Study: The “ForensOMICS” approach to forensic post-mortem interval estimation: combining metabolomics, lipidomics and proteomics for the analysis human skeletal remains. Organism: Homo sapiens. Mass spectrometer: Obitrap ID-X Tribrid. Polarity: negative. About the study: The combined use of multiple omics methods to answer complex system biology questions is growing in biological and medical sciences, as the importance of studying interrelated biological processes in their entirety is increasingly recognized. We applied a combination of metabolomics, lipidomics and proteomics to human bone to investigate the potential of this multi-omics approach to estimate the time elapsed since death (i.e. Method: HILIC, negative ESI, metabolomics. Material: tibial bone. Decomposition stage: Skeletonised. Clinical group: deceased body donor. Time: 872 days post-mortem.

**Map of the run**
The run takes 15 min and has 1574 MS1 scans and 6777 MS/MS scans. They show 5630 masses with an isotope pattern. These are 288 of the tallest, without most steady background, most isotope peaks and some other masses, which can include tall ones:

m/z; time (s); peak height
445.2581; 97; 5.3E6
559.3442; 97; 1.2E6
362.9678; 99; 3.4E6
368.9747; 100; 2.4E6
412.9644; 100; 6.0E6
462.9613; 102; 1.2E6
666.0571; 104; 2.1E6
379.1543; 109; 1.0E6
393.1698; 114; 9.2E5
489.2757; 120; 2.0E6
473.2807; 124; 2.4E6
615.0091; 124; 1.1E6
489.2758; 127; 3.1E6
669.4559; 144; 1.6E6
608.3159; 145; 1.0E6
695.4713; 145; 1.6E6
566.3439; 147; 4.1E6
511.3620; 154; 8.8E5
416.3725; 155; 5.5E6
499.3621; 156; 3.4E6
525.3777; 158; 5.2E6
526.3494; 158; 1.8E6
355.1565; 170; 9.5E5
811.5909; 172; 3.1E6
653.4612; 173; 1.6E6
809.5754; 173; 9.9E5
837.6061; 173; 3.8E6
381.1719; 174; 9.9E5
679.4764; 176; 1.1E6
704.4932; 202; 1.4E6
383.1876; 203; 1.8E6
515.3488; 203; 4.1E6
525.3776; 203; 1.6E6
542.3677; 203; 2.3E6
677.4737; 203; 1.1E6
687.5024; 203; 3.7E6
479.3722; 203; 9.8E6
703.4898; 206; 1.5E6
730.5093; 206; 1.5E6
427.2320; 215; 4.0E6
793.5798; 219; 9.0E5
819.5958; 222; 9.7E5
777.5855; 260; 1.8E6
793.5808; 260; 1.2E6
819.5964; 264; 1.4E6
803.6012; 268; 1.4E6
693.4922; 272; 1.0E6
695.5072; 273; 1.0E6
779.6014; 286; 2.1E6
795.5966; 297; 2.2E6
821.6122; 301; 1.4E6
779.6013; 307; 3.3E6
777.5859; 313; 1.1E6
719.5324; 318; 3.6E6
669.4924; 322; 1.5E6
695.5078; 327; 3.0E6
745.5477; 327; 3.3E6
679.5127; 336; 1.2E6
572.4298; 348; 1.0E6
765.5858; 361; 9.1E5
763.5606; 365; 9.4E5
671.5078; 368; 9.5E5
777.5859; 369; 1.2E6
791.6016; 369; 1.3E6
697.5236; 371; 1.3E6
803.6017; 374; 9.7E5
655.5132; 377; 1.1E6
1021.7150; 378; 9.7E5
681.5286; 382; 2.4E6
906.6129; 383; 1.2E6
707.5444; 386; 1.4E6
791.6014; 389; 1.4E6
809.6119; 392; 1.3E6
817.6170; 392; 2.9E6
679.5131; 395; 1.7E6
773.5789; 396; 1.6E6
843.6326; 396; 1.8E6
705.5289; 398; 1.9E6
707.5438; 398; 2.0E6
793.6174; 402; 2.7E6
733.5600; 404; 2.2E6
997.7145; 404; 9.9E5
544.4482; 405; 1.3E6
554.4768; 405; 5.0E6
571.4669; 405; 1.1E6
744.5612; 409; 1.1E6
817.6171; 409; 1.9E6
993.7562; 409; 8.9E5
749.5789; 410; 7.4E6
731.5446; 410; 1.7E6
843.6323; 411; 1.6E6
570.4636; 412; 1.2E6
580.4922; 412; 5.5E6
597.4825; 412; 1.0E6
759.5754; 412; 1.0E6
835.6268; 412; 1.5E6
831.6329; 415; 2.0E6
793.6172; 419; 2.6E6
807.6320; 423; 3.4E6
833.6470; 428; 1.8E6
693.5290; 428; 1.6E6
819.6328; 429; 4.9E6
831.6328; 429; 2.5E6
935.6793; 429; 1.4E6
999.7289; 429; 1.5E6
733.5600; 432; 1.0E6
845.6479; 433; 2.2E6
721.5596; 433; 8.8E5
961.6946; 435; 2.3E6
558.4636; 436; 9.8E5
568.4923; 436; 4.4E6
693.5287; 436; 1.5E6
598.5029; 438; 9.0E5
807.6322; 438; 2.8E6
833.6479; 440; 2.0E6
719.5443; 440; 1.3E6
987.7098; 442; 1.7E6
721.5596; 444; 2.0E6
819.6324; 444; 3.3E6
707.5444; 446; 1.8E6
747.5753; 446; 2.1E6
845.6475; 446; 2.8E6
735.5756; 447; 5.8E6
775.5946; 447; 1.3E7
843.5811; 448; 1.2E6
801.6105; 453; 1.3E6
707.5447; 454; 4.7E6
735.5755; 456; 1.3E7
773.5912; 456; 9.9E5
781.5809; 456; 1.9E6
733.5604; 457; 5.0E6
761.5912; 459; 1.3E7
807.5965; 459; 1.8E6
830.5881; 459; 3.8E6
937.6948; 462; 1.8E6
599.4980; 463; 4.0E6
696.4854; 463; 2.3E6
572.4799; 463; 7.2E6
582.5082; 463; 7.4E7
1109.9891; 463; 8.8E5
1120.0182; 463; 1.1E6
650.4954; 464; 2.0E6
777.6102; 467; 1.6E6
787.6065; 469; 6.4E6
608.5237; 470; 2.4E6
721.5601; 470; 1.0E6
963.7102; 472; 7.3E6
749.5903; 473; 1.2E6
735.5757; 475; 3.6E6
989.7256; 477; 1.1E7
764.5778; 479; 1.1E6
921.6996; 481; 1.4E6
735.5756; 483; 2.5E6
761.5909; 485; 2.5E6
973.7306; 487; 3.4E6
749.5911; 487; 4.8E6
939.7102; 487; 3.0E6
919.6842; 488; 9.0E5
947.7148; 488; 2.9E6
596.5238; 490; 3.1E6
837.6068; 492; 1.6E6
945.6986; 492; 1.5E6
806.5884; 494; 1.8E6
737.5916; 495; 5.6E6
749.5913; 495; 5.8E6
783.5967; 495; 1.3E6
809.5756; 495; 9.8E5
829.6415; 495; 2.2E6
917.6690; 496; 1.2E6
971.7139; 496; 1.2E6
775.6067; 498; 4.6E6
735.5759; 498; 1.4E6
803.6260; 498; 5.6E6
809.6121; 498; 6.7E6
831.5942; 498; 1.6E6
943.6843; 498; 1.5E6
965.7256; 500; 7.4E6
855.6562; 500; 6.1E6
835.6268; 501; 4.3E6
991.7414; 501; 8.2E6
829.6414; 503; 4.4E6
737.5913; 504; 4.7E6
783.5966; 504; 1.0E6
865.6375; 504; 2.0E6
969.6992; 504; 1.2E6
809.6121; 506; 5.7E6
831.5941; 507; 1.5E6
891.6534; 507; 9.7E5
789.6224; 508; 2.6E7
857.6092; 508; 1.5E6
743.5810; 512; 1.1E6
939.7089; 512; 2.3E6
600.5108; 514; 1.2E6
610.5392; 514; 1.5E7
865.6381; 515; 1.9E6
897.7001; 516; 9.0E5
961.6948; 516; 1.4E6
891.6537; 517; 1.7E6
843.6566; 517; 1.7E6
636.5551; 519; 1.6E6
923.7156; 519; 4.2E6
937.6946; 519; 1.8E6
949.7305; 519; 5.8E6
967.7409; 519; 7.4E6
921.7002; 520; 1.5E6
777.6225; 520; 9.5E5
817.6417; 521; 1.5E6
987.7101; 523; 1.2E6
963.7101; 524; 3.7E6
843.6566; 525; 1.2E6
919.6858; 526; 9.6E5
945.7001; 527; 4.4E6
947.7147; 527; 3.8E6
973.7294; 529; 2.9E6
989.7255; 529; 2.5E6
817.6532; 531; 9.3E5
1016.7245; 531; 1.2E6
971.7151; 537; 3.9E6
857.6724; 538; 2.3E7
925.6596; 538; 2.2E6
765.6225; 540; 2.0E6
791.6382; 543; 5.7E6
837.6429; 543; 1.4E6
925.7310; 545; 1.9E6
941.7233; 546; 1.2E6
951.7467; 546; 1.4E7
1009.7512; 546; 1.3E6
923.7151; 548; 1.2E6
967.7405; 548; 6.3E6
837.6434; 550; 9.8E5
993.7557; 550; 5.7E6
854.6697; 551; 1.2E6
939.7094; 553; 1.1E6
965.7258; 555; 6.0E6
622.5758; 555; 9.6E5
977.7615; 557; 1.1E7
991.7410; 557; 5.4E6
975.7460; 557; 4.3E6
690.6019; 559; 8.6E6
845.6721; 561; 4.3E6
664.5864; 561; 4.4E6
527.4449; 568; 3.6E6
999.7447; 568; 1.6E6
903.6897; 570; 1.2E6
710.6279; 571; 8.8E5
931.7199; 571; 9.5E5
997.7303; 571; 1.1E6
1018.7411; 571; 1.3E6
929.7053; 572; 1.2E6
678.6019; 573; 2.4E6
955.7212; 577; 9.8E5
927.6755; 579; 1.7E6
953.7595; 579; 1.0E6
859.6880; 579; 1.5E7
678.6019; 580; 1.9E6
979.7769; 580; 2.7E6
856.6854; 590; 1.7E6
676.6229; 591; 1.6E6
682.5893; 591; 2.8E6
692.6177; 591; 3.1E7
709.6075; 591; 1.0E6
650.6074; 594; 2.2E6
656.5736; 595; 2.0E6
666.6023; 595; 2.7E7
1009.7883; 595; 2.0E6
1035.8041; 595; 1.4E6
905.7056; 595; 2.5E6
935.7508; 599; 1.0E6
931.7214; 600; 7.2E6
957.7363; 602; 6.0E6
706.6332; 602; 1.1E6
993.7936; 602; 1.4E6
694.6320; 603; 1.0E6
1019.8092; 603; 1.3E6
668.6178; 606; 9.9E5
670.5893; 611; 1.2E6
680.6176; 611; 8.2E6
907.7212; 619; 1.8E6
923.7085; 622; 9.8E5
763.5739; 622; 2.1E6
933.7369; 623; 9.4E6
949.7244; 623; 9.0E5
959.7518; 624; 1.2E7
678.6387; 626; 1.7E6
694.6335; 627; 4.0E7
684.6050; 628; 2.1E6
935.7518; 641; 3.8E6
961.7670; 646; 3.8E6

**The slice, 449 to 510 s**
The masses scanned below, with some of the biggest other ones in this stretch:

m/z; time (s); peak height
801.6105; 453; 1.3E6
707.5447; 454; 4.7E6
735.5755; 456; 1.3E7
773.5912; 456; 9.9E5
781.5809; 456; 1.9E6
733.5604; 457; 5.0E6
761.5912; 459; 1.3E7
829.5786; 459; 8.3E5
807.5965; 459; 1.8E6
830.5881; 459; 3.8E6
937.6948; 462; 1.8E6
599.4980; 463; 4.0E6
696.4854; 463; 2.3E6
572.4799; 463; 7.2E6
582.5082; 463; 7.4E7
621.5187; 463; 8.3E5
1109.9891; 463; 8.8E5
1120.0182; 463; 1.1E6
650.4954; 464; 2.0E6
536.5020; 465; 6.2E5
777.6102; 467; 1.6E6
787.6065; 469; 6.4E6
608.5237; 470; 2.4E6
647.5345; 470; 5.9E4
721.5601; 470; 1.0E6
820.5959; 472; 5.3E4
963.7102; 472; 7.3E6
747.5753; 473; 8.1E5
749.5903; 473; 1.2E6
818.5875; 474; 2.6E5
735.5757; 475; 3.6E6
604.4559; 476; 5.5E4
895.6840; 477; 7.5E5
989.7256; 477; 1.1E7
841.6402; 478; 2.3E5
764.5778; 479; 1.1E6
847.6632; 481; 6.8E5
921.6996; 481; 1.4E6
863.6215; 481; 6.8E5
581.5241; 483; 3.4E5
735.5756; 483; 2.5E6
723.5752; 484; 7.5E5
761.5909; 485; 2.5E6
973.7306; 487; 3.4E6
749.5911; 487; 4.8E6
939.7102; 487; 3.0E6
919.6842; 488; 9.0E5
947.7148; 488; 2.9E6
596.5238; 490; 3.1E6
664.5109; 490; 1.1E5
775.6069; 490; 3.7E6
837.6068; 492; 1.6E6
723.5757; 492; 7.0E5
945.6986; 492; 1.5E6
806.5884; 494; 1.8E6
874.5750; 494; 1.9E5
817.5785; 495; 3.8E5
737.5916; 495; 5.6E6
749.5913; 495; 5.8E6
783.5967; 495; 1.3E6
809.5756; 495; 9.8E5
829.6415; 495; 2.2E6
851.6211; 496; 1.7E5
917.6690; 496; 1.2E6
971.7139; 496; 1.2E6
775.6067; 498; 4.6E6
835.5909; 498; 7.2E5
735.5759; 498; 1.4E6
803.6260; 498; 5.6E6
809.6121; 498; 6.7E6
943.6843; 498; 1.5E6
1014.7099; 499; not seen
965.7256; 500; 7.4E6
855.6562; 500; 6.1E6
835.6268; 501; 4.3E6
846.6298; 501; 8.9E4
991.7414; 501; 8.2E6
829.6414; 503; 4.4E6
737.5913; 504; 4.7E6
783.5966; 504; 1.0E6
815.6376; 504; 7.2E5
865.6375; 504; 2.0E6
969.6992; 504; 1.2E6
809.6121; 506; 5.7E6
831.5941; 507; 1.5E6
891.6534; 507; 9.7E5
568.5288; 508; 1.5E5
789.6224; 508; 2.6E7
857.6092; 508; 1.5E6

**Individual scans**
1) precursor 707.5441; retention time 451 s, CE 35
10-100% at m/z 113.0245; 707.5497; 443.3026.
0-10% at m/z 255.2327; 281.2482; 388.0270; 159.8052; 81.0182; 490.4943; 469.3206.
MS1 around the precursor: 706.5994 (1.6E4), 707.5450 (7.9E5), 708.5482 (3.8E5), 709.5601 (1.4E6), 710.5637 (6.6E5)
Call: Ion formula probably C42H75O8-.
Fragment ions:
- m/z 113.0245 C5H5O3-
- m/z 255.2327 C16H31O2-
- m/z 281.2482 C18H33O2-
- m/z 443.3026 C24H43O7-
- m/z 707.5497 C42H75O8- (precursor)

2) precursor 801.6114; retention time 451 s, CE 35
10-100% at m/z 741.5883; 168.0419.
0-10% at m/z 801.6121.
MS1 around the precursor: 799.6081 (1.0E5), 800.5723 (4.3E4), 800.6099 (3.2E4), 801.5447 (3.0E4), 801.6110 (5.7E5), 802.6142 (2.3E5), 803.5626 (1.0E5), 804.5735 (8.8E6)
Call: C44H86N2O8P-; most likely C43H85N2O6P as [M+HCOO]-. No structure assigned. Likely class: Sphingolipids.
Fragment ions:
- m/z 168.0419 C4H11NO4P-
- m/z 741.5883 C42H82N2O6P-
- m/z 801.6121 C44H86N2O8P- (precursor)

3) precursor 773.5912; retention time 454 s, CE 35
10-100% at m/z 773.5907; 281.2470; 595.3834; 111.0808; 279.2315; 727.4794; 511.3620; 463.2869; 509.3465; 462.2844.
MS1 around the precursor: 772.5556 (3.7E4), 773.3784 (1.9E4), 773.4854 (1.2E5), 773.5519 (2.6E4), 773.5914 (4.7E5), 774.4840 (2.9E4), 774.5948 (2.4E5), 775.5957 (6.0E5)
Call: Composition C47H81O8-; not identified further. Likely class: Glycerolipids.
Fragment ions:
- m/z 111.0808 C7H11O-
- m/z 279.2315 C18H31O2-
- m/z 281.2470 C18H33O2-
- m/z 509.3465 C29H49O7-
- m/z 511.3620 C29H51O7-
- m/z 773.5907 C47H81O8- (precursor)

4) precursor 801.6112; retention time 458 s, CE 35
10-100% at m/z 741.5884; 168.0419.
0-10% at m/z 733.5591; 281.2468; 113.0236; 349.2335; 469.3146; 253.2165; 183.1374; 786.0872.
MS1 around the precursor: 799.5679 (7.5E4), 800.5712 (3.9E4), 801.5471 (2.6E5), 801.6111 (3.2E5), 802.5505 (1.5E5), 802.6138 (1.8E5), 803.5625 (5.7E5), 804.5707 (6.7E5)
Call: [M+HCOO]- of SM 38:2;O2, C43H85N2O6P (rule-based lipid annotation). Sum composition; the individual chains are not resolved.
Fragment ions:
- m/z 113.0236 C5H5O3-
- m/z 168.0419 C4H11NO4P-
- m/z 281.2468 C18H33O2-
- m/z 733.5591 C43H78N2O5P-
- m/z 741.5884 C42H82N2O6P-

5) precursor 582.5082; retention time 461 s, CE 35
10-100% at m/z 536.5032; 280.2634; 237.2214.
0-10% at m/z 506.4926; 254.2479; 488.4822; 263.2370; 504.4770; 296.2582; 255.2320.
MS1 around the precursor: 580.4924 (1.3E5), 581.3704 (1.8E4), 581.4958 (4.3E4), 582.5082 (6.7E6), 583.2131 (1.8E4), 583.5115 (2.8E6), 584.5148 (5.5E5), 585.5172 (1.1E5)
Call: Composition C35H68NO5-; not identified further. Likely class: Sphingolipids.
Fragment ions:
- m/z 237.2214 C16H29O-
- m/z 254.2479 C16H32NO-
- m/z 263.2370 C18H31O-
- m/z 280.2634 C18H34NO-
- m/z 488.4822 C33H62NO-
- m/z 506.4926 C33H64NO2-
- m/z 536.5032 C34H66NO3-

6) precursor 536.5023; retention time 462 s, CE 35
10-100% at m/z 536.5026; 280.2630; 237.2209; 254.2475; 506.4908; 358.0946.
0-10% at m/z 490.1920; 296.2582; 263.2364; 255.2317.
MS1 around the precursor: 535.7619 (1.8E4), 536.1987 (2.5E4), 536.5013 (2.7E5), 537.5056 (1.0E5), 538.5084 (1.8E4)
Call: Tentative: Cer 34:1;O2 (C34H67NO3, [M-H]-). Compound class: ceramide.
Fragment ions:
- m/z 237.2209 C16H29O-
- m/z 254.2475 C16H32NO-
- m/z 255.2317 C16H31O2-
- m/z 263.2364 C18H31O-
- m/z 280.2630 C18H34NO-
- m/z 296.2582 C18H34NO2-
- m/z 506.4908 C33H64NO2-
- m/z 536.5026 C34H66NO3- (precursor)

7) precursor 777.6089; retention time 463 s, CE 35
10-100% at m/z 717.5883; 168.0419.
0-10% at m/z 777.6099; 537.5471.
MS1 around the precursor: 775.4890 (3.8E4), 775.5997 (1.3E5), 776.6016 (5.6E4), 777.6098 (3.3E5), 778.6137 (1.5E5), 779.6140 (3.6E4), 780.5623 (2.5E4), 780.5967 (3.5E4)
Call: [M+HCOO]- of SM 36:0;O2, C41H85N2O6P.
Fragment ions:
- m/z 168.0419 C4H11NO4P-
- m/z 717.5883 C40H82N2O6P-
- m/z 777.6099 C42H86N2O8P- (precursor)

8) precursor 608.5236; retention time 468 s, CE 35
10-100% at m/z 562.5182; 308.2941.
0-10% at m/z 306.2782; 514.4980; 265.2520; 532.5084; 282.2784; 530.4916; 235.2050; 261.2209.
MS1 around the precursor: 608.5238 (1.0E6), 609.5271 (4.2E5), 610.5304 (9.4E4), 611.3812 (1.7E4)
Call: Composition C37H70NO5-; not identified further.
Fragment ions:
- m/z 235.2050 C16H27O-
- m/z 265.2520 C18H33O-
- m/z 282.2784 C18H36NO-
- m/z 306.2782 C20H36NO-
- m/z 308.2941 C20H38NO-
- m/z 514.4980 C35H64NO-
- m/z 530.4916 C35H64NO2-
- m/z 532.5084 C35H66NO2-
- m/z 562.5182 C36H68NO3-

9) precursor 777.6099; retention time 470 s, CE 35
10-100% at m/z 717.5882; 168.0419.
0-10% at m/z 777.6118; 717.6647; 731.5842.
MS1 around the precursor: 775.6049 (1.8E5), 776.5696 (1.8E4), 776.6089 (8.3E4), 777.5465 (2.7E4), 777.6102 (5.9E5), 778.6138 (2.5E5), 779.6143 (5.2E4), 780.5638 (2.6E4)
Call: [M+HCOO]- of SM 36:0;O2, C41H85N2O6P.
Fragment ions:
- m/z 168.0419 C4H11NO4P-
- m/z 717.5882 C40H82N2O6P-
- m/z 777.6118 C42H86N2O8P- (precursor)

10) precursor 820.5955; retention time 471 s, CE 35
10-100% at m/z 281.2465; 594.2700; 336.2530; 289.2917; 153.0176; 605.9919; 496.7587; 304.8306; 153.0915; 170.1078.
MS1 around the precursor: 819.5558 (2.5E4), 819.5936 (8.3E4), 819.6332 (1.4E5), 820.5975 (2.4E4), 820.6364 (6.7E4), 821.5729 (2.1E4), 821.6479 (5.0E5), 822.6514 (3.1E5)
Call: Ion formula probably C44H85NO10P-. What was isolated is the M+2 isotope of that ion. The spectrum may be mixed.

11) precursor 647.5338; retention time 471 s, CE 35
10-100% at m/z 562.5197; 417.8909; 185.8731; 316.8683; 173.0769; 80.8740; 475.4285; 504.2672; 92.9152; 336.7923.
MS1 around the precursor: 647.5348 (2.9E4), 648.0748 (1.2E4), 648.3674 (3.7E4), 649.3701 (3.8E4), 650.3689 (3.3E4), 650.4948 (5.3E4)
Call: Likely inorganic or metal-containing ion.

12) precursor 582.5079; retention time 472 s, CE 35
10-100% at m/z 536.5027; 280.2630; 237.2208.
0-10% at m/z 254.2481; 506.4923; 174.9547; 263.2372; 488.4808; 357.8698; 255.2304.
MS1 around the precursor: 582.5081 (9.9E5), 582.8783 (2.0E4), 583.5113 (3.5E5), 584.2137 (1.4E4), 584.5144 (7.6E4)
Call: Composition C35H68NO5-; not identified further. Likely class: Sphingolipids.
Fragment ions:
- m/z 237.2208 C16H29O-
- m/z 254.2481 C16H32NO-
- m/z 263.2372 C18H31O-
- m/z 280.2630 C18H34NO-
- m/z 506.4923 C33H64NO2-
- m/z 536.5027 C34H66NO3-

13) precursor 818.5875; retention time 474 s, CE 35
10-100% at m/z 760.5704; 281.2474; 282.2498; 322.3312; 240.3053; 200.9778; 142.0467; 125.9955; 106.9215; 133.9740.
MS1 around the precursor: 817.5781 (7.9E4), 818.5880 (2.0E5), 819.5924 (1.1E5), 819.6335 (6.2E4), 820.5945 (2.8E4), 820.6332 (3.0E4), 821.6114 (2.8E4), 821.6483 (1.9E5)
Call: Composition C44H85NO10P-; not identified further. Likely class: Glycerophospholipids. This scan alone may not settle the call.
Fragment ions:
- m/z 125.9955 CH5NO4P-
- m/z 133.9740 C2NO6-
- m/z 200.9778 C3H6O8P-
- m/z 281.2474 C18H33O2-

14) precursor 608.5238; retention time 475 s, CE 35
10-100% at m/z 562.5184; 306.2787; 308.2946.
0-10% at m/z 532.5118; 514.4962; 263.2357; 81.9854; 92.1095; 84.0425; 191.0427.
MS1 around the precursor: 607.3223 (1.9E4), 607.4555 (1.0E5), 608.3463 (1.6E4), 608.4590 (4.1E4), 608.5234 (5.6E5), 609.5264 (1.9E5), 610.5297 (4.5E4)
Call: Composition C37H70NO5-; not identified further.
Fragment ions:
- m/z 263.2357 C18H31O-
- m/z 306.2787 C20H36NO-
- m/z 308.2946 C20H38NO-
- m/z 514.4962 C35H64NO-
- m/z 532.5118 C35H66NO2-
- m/z 562.5184 C36H68NO3-

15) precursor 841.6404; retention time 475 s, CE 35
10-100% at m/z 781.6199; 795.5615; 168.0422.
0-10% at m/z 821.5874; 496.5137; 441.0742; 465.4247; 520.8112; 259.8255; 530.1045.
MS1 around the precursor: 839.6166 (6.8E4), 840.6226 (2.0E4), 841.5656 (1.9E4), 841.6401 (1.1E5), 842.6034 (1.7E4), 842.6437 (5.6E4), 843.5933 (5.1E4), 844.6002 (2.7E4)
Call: Composition C47H90N2O8P-; not identified further.
Fragment ions:
- m/z 168.0422 C4H11NO4P-
- m/z 781.6199 C45H86N2O6P-

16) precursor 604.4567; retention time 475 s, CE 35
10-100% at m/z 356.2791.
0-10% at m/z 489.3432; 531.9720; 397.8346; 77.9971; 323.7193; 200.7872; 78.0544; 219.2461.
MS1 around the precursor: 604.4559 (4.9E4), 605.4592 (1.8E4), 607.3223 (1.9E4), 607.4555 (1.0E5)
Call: Candidate ion formulas, none certain: C36H62NO6- 0.40.

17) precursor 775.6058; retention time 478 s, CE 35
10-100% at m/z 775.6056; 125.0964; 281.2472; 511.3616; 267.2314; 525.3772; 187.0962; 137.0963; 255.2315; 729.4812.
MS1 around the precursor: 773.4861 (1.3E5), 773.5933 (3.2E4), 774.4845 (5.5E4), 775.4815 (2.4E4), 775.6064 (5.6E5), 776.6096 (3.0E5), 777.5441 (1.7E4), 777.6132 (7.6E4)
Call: Ion formula probably C47H83O8-.
Fragment ions:
- m/z 125.0964 C8H13O-
- m/z 137.0963 C9H13O-
- m/z 187.0962 C9H15O4-
- m/z 255.2315 C16H31O2-
- m/z 267.2314 C17H31O2-
- m/z 281.2472 C18H33O2-
- m/z 511.3616 C29H51O7-
- m/z 525.3772 C30H53O7-
- m/z 775.6056 C47H83O8- (precursor)

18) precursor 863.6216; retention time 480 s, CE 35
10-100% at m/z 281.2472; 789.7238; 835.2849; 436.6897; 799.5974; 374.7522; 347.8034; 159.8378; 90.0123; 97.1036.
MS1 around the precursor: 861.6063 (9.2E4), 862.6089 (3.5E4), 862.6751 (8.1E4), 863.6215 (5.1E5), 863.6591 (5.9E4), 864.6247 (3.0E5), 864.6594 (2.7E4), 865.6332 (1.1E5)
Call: Composition C47H89N2NaO8P-; not identified further. Another ion of the same compound would help confirm this.

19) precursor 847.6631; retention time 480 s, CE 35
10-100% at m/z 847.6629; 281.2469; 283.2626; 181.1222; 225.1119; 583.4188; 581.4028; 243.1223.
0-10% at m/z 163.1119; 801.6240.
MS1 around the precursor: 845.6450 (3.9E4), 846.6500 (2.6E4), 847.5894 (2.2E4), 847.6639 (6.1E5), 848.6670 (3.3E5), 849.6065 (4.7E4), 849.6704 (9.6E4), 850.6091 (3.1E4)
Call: Ion formula probably C51H91O9-.
Fragment ions:
- m/z 163.1119 C11H15O-
- m/z 181.1222 C11H17O2-
- m/z 225.1119 C12H17O4-
- m/z 243.1223 C12H19O5-
- m/z 281.2469 C18H33O2-
- m/z 283.2626 C18H35O2-
- m/z 581.4028 C33H57O8-
- m/z 583.4188 C33H59O8-
- m/z 801.6240 C49H85O8-
- m/z 847.6629 C51H91O9- (precursor)

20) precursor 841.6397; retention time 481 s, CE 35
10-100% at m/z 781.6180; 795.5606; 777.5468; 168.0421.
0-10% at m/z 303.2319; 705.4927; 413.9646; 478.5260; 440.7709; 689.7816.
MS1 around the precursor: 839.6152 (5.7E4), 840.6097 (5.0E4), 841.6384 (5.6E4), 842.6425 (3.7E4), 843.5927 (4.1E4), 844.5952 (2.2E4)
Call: Composition C47H90N2O8P-; not identified further.
Fragment ions:
- m/z 168.0421 C4H11NO4P-
- m/z 303.2319 C20H31O2-
- m/z 781.6180 C45H86N2O6P-

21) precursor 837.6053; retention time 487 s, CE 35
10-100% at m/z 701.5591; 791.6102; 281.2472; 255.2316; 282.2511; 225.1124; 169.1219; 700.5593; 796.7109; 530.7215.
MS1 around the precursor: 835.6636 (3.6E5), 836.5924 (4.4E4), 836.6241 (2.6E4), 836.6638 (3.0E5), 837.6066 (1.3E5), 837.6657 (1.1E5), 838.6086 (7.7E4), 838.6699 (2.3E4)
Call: Ion formula probably C45H87N2NaO8P-. Another ion of the same compound would help confirm this.
Fragment ions:
- m/z 255.2316 C16H31O2-

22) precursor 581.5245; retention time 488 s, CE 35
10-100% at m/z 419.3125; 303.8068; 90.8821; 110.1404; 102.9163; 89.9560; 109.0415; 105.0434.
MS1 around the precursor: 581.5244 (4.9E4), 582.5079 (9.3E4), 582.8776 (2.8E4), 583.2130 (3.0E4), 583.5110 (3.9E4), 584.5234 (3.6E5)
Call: Ion formula probably C35H69N2O4-. This scan alone may not settle the call. Some main peaks are unassigned, so the spectrum may be mixed.

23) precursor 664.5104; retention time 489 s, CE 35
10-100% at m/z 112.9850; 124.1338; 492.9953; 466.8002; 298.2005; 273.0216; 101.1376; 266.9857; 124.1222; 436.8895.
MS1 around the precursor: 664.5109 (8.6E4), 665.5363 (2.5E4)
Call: Ion formula probably C37H71NNaO7-. Another ion of the same compound would help confirm this.
Fragment ions:
- m/z 112.9850 C2H2NaO4-

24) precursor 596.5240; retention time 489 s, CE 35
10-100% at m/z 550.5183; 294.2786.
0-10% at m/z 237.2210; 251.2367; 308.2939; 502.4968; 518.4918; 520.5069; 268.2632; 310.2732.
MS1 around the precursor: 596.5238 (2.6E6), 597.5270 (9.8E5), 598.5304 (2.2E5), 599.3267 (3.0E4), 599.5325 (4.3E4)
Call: [M+HCOO]- of Cer 35:1;O2, C35H69NO3; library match, given at the level the spectrum supports. Class: ceramide.
Fragment ions:
- m/z 237.2210 C16H29O-
- m/z 251.2367 C17H31O-
- m/z 268.2632 C17H34NO-
- m/z 294.2786 C19H36NO-
- m/z 502.4968 C34H64NO-
- m/z 550.5183 C35H68NO3-

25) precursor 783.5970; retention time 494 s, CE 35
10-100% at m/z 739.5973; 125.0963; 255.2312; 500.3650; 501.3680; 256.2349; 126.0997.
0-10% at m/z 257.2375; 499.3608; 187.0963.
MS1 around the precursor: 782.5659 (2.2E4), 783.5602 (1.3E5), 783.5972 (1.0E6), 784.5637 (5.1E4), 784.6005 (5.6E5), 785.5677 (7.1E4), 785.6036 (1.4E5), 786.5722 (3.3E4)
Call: Composition C45H83O10-; not identified further. Another ion of the same compound would help confirm this.

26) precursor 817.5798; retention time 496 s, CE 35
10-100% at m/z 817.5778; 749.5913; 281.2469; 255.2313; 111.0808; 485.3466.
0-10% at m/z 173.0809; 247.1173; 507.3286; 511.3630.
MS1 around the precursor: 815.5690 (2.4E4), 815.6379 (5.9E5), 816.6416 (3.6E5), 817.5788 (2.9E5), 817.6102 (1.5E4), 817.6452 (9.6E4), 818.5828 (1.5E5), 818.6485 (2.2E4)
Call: C46H82NaO10-; most likely C45H82O8 as [M-H+HCOONa]-. No structure assigned. Another ion of the same compound would help confirm this.
Fragment ions:
- m/z 111.0808 C7H11O-
- m/z 173.0809 C8H13O4-
- m/z 255.2313 C16H31O2-
- m/z 817.5778 C46H82NaO10- (precursor)

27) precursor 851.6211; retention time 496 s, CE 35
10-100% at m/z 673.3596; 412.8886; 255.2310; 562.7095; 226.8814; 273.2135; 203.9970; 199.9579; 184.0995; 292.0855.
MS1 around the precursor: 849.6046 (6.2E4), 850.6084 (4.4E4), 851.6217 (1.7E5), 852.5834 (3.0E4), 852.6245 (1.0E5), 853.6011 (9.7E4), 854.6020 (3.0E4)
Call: Ion formula probably C46H89N2NaO8P-. Another ion of the same compound would help confirm this.

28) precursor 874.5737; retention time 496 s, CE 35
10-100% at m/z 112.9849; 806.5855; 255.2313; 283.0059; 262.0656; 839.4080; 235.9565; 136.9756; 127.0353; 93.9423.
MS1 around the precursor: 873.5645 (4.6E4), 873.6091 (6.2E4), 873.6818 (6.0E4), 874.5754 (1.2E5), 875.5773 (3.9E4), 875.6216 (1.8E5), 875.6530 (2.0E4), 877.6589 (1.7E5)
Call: Ion formula probably C44H86NNaO12P-. Another ion of the same compound would help confirm this.
Fragment ions:
- m/z 112.9849 C2H2NaO4-
- m/z 235.9565 C3H4NNaO8P-
- m/z 255.2313 C16H31O2-

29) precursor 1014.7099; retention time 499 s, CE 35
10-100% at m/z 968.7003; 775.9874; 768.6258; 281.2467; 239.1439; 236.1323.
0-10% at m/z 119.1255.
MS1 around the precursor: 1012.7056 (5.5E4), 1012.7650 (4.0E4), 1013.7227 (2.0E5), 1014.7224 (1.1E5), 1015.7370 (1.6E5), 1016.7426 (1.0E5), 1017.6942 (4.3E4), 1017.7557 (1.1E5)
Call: Ion formula probably C59H101NO10P-. This scan alone may not settle the call.
Fragment ions:
- m/z 239.1439 C17H19O-
- m/z 281.2467 C18H33O2-
- m/z 968.7003 C58H99NO8P-

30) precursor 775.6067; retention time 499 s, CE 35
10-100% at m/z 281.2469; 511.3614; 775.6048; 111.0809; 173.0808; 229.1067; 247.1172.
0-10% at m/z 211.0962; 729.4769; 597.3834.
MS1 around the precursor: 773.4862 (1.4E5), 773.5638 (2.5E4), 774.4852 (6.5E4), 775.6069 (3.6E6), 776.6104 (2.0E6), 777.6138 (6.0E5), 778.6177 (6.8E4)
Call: Ion formula probably C47H83O8-.
Fragment ions:
- m/z 111.0809 C7H11O-
- m/z 173.0808 C8H13O4-
- m/z 229.1067 C11H17O5-
- m/z 247.1172 C11H19O6-
- m/z 281.2469 C18H33O2-
- m/z 511.3614 C29H51O7-
- m/z 775.6048 C47H83O8- (precursor)

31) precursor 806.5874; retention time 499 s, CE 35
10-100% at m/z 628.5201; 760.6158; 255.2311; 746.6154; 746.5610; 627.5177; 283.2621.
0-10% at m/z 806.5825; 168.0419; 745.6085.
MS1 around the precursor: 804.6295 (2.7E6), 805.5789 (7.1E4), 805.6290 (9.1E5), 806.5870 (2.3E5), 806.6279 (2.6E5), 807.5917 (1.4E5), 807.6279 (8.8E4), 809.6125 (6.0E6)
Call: [M+HCOO]- of PC 34:0, C42H84NO8P.
Fragment ions:
- m/z 168.0419 C4H11NO4P-
- m/z 255.2311 C16H31O2-
- m/z 283.2621 C18H35O2-
- m/z 627.5177 C37H71O7-
- m/z 746.5610 C41H81NO8P-
- m/z 806.5825 C43H85NO10P- (precursor)

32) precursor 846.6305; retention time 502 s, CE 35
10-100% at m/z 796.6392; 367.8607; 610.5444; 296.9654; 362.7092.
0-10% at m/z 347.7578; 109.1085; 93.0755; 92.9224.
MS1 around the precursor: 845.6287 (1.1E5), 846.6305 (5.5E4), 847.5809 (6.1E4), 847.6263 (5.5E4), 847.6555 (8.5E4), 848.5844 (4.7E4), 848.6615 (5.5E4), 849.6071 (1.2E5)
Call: Ion formula probably C46H88NO12-. Another ion of the same compound would help confirm this. Some main peaks are unassigned, so the spectrum may be mixed.

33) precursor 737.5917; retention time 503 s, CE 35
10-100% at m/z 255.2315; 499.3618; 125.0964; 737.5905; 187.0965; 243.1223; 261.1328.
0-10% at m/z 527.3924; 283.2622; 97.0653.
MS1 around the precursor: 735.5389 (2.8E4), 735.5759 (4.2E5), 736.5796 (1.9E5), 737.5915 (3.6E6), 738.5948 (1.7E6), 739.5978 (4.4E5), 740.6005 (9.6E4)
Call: Ion formula probably C44H81O8-.
Fragment ions:
- m/z 125.0964 C8H13O-
- m/z 187.0965 C9H15O4-
- m/z 243.1223 C12H19O5-
- m/z 255.2315 C16H31O2-
- m/z 261.1328 C12H21O6-
- m/z 283.2622 C18H35O2-
- m/z 499.3618 C28H51O7-
- m/z 527.3924 C30H55O7-
- m/z 737.5905 C44H81O8- (precursor)

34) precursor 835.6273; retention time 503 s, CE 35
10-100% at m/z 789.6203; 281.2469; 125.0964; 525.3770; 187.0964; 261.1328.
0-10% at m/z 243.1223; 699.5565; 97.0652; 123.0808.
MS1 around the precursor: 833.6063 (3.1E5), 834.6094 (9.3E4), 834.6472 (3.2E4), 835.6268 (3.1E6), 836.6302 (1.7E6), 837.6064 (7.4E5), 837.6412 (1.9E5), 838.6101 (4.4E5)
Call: Ion formula probably C49H87O10-. Likely class: Glycerolipids.
Fragment ions:
- m/z 125.0964 C8H13O-
- m/z 187.0964 C9H15O4-
- m/z 243.1223 C12H19O5-
- m/z 261.1328 C12H21O6-
- m/z 281.2469 C18H33O2-
- m/z 525.3770 C30H53O7-
- m/z 699.5565 C44H75O6-
- m/z 789.6203 C48H85O8-

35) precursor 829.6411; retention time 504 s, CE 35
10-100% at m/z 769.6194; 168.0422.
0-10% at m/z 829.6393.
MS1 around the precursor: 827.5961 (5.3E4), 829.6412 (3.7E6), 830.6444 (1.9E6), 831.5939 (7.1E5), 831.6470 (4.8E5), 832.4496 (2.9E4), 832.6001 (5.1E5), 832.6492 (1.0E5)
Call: Probably SM 40:2;O2, C45H89N2O6P, as [M+HCOO]-.
Fragment ions:
- m/z 168.0422 C4H11NO4P-
- m/z 769.6194 C44H86N2O6P-
- m/z 829.6393 C46H90N2O8P- (precursor)

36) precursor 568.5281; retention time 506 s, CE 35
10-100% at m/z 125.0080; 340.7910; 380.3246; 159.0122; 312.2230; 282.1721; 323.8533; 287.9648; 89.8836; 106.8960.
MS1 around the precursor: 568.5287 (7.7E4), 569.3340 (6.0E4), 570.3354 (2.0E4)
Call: Ion formula probably C35H70NO4-. Another ion of the same compound would help confirm this. Some main peaks are unassigned, so the spectrum may be mixed.

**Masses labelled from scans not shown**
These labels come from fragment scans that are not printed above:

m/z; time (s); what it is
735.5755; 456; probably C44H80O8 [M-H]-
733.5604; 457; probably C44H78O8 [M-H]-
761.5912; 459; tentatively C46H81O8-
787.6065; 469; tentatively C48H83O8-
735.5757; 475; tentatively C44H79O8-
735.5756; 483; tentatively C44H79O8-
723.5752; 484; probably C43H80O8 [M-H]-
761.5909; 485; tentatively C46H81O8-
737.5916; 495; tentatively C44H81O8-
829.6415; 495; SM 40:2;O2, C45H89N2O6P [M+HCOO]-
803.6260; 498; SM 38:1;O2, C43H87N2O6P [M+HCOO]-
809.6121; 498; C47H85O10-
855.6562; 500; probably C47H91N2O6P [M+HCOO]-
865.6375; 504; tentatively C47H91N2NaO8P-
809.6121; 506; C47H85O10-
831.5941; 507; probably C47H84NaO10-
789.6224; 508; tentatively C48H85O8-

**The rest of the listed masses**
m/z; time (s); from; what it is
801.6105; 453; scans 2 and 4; SM 38:2;O2, C43H85N2O6P [M+HCOO]-
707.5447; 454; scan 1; tentatively C42H75O8-
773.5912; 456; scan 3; C47H81O8-
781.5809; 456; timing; probably [M+HCOO]- of the molecule that gives 735.5755 (C44H80O8)
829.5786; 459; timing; probably [M-H+HCOONa]- of the molecule that gives 761.5912 (tentatively C46H82O8)
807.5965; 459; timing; probably [M+HCOO]- of the molecule that gives 761.5912 (tentatively C46H82O8)
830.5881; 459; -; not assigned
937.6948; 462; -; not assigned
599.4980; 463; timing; probably [M+NO3]- of the molecule that gives 582.5082 (C34H67NO3)
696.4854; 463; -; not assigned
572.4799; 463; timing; probably [M+Cl]- of the molecule that gives 582.5082 (C34H67NO3)
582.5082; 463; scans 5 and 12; C35H68NO5-, which with 572.4799 and 599.4980 fits [M+HCOO]- of C34H67NO3
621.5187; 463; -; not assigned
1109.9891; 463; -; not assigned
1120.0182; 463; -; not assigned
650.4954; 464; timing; probably [M+CF3COO]- of the molecule that gives 536.5020 (tentatively Cer 34:1;O2 or an isomer)
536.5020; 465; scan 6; tentatively Cer 34:1;O2 or an isomer, C34H67NO3 [M-H]-
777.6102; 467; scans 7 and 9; SM 36:0;O2, C41H85N2O6P [M+HCOO]-
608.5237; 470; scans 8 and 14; C37H70NO5-
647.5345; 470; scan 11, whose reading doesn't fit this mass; not assigned
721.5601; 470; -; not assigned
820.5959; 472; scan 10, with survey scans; probably an isotope peak of 818.5875
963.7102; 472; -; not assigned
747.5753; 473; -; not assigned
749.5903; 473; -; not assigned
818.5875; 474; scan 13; probably C44H85NO10P-
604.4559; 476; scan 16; not assigned
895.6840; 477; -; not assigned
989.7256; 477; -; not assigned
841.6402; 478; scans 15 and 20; C47H90N2O8P-
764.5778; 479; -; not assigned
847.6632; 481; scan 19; tentatively C51H91O9-
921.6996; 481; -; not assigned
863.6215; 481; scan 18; probably C47H89N2NaO8P-
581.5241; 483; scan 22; tentatively C35H69N2O4- (the spectrum may be mixed)
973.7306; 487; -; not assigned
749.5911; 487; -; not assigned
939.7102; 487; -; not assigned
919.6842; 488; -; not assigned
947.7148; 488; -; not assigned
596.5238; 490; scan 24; putatively Cer 35:1;O2, C35H69NO3 [M+HCOO]-
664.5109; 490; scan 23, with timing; probably [M+HCOO+HCOONa]- of the molecule that gives 596.5238 (putatively Cer 35:1;O2)
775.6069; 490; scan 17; tentatively C47H83O8-
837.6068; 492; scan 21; tentatively C45H87N2NaO8P-
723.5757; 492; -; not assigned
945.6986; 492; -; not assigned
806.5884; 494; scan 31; PC 34:0, C42H84NO8P [M+HCOO]-
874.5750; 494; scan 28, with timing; probably [M+HCOO+HCOONa]- of the molecule that gives 806.5884 (PC 34:0)
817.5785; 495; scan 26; probably C45H82O8 [M-H+HCOONa]-
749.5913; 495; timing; probably [M-H]- of the molecule that gives 817.5785 (C45H82O8)
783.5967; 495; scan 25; probably C45H83O10-
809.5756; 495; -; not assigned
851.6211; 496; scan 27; tentatively C46H89N2NaO8P-
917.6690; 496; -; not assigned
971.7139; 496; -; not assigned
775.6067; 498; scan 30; tentatively C47H83O8-
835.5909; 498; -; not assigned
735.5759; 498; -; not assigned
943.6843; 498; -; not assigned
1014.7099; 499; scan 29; tentatively C59H101NO10P- (not in the survey scan, so doubtful)
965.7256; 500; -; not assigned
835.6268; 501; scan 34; tentatively C49H87O10-
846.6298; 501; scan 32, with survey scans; probably an isotope peak of 845.6281, and not the ion that its scan alone suggests
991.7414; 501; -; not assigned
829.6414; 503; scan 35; likely SM 40:2;O2, C45H89N2O6P [M+HCOO]-
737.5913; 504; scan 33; tentatively C44H81O8-
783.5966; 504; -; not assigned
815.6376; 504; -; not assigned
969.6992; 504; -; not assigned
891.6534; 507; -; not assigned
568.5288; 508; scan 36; tentatively C35H70NO4- (the spectrum may be mixed)
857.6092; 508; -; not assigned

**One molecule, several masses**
- At 456 s, 2 masses probably come from one molecule, C44H80O8: 735.5755 [M-H]- and 781.5809 [M+HCOO]-.
- At 459 s, 3 masses probably come from one molecule, C46H82O8: 761.5912 [M-H]-, 807.5965 [M+HCOO]- and 829.5786 [M-H+HCOONa]-.
- At 463 s, 3 masses probably come from one molecule, C34H67NO3: 582.5082 [M+HCOO]-, 572.4799 [M+Cl]- and 599.4980 [M+NO3]-.
- At 465 s, 2 masses probably come from one molecule, tentatively Cer 34:1;O2 or an isomer (C34H67NO3): 536.5020 [M-H]- and 650.4954 [M+CF3COO]-.
- At 490 s, 2 masses probably come from one molecule, putatively Cer 35:1;O2 (C35H69NO3): 596.5238 [M+HCOO]- and 664.5109 [M+HCOO+HCOONa]-.
- At 494 s, 2 masses probably come from one molecule, PC 34:0 (C42H84NO8P): 806.5884 [M+HCOO]- and 874.5750 [M+HCOO+HCOONa]-.
- At 495 s, 2 masses probably come from one molecule, C45H82O8: 817.5785 [M-H+HCOONa]- and 749.5913 [M-H]-.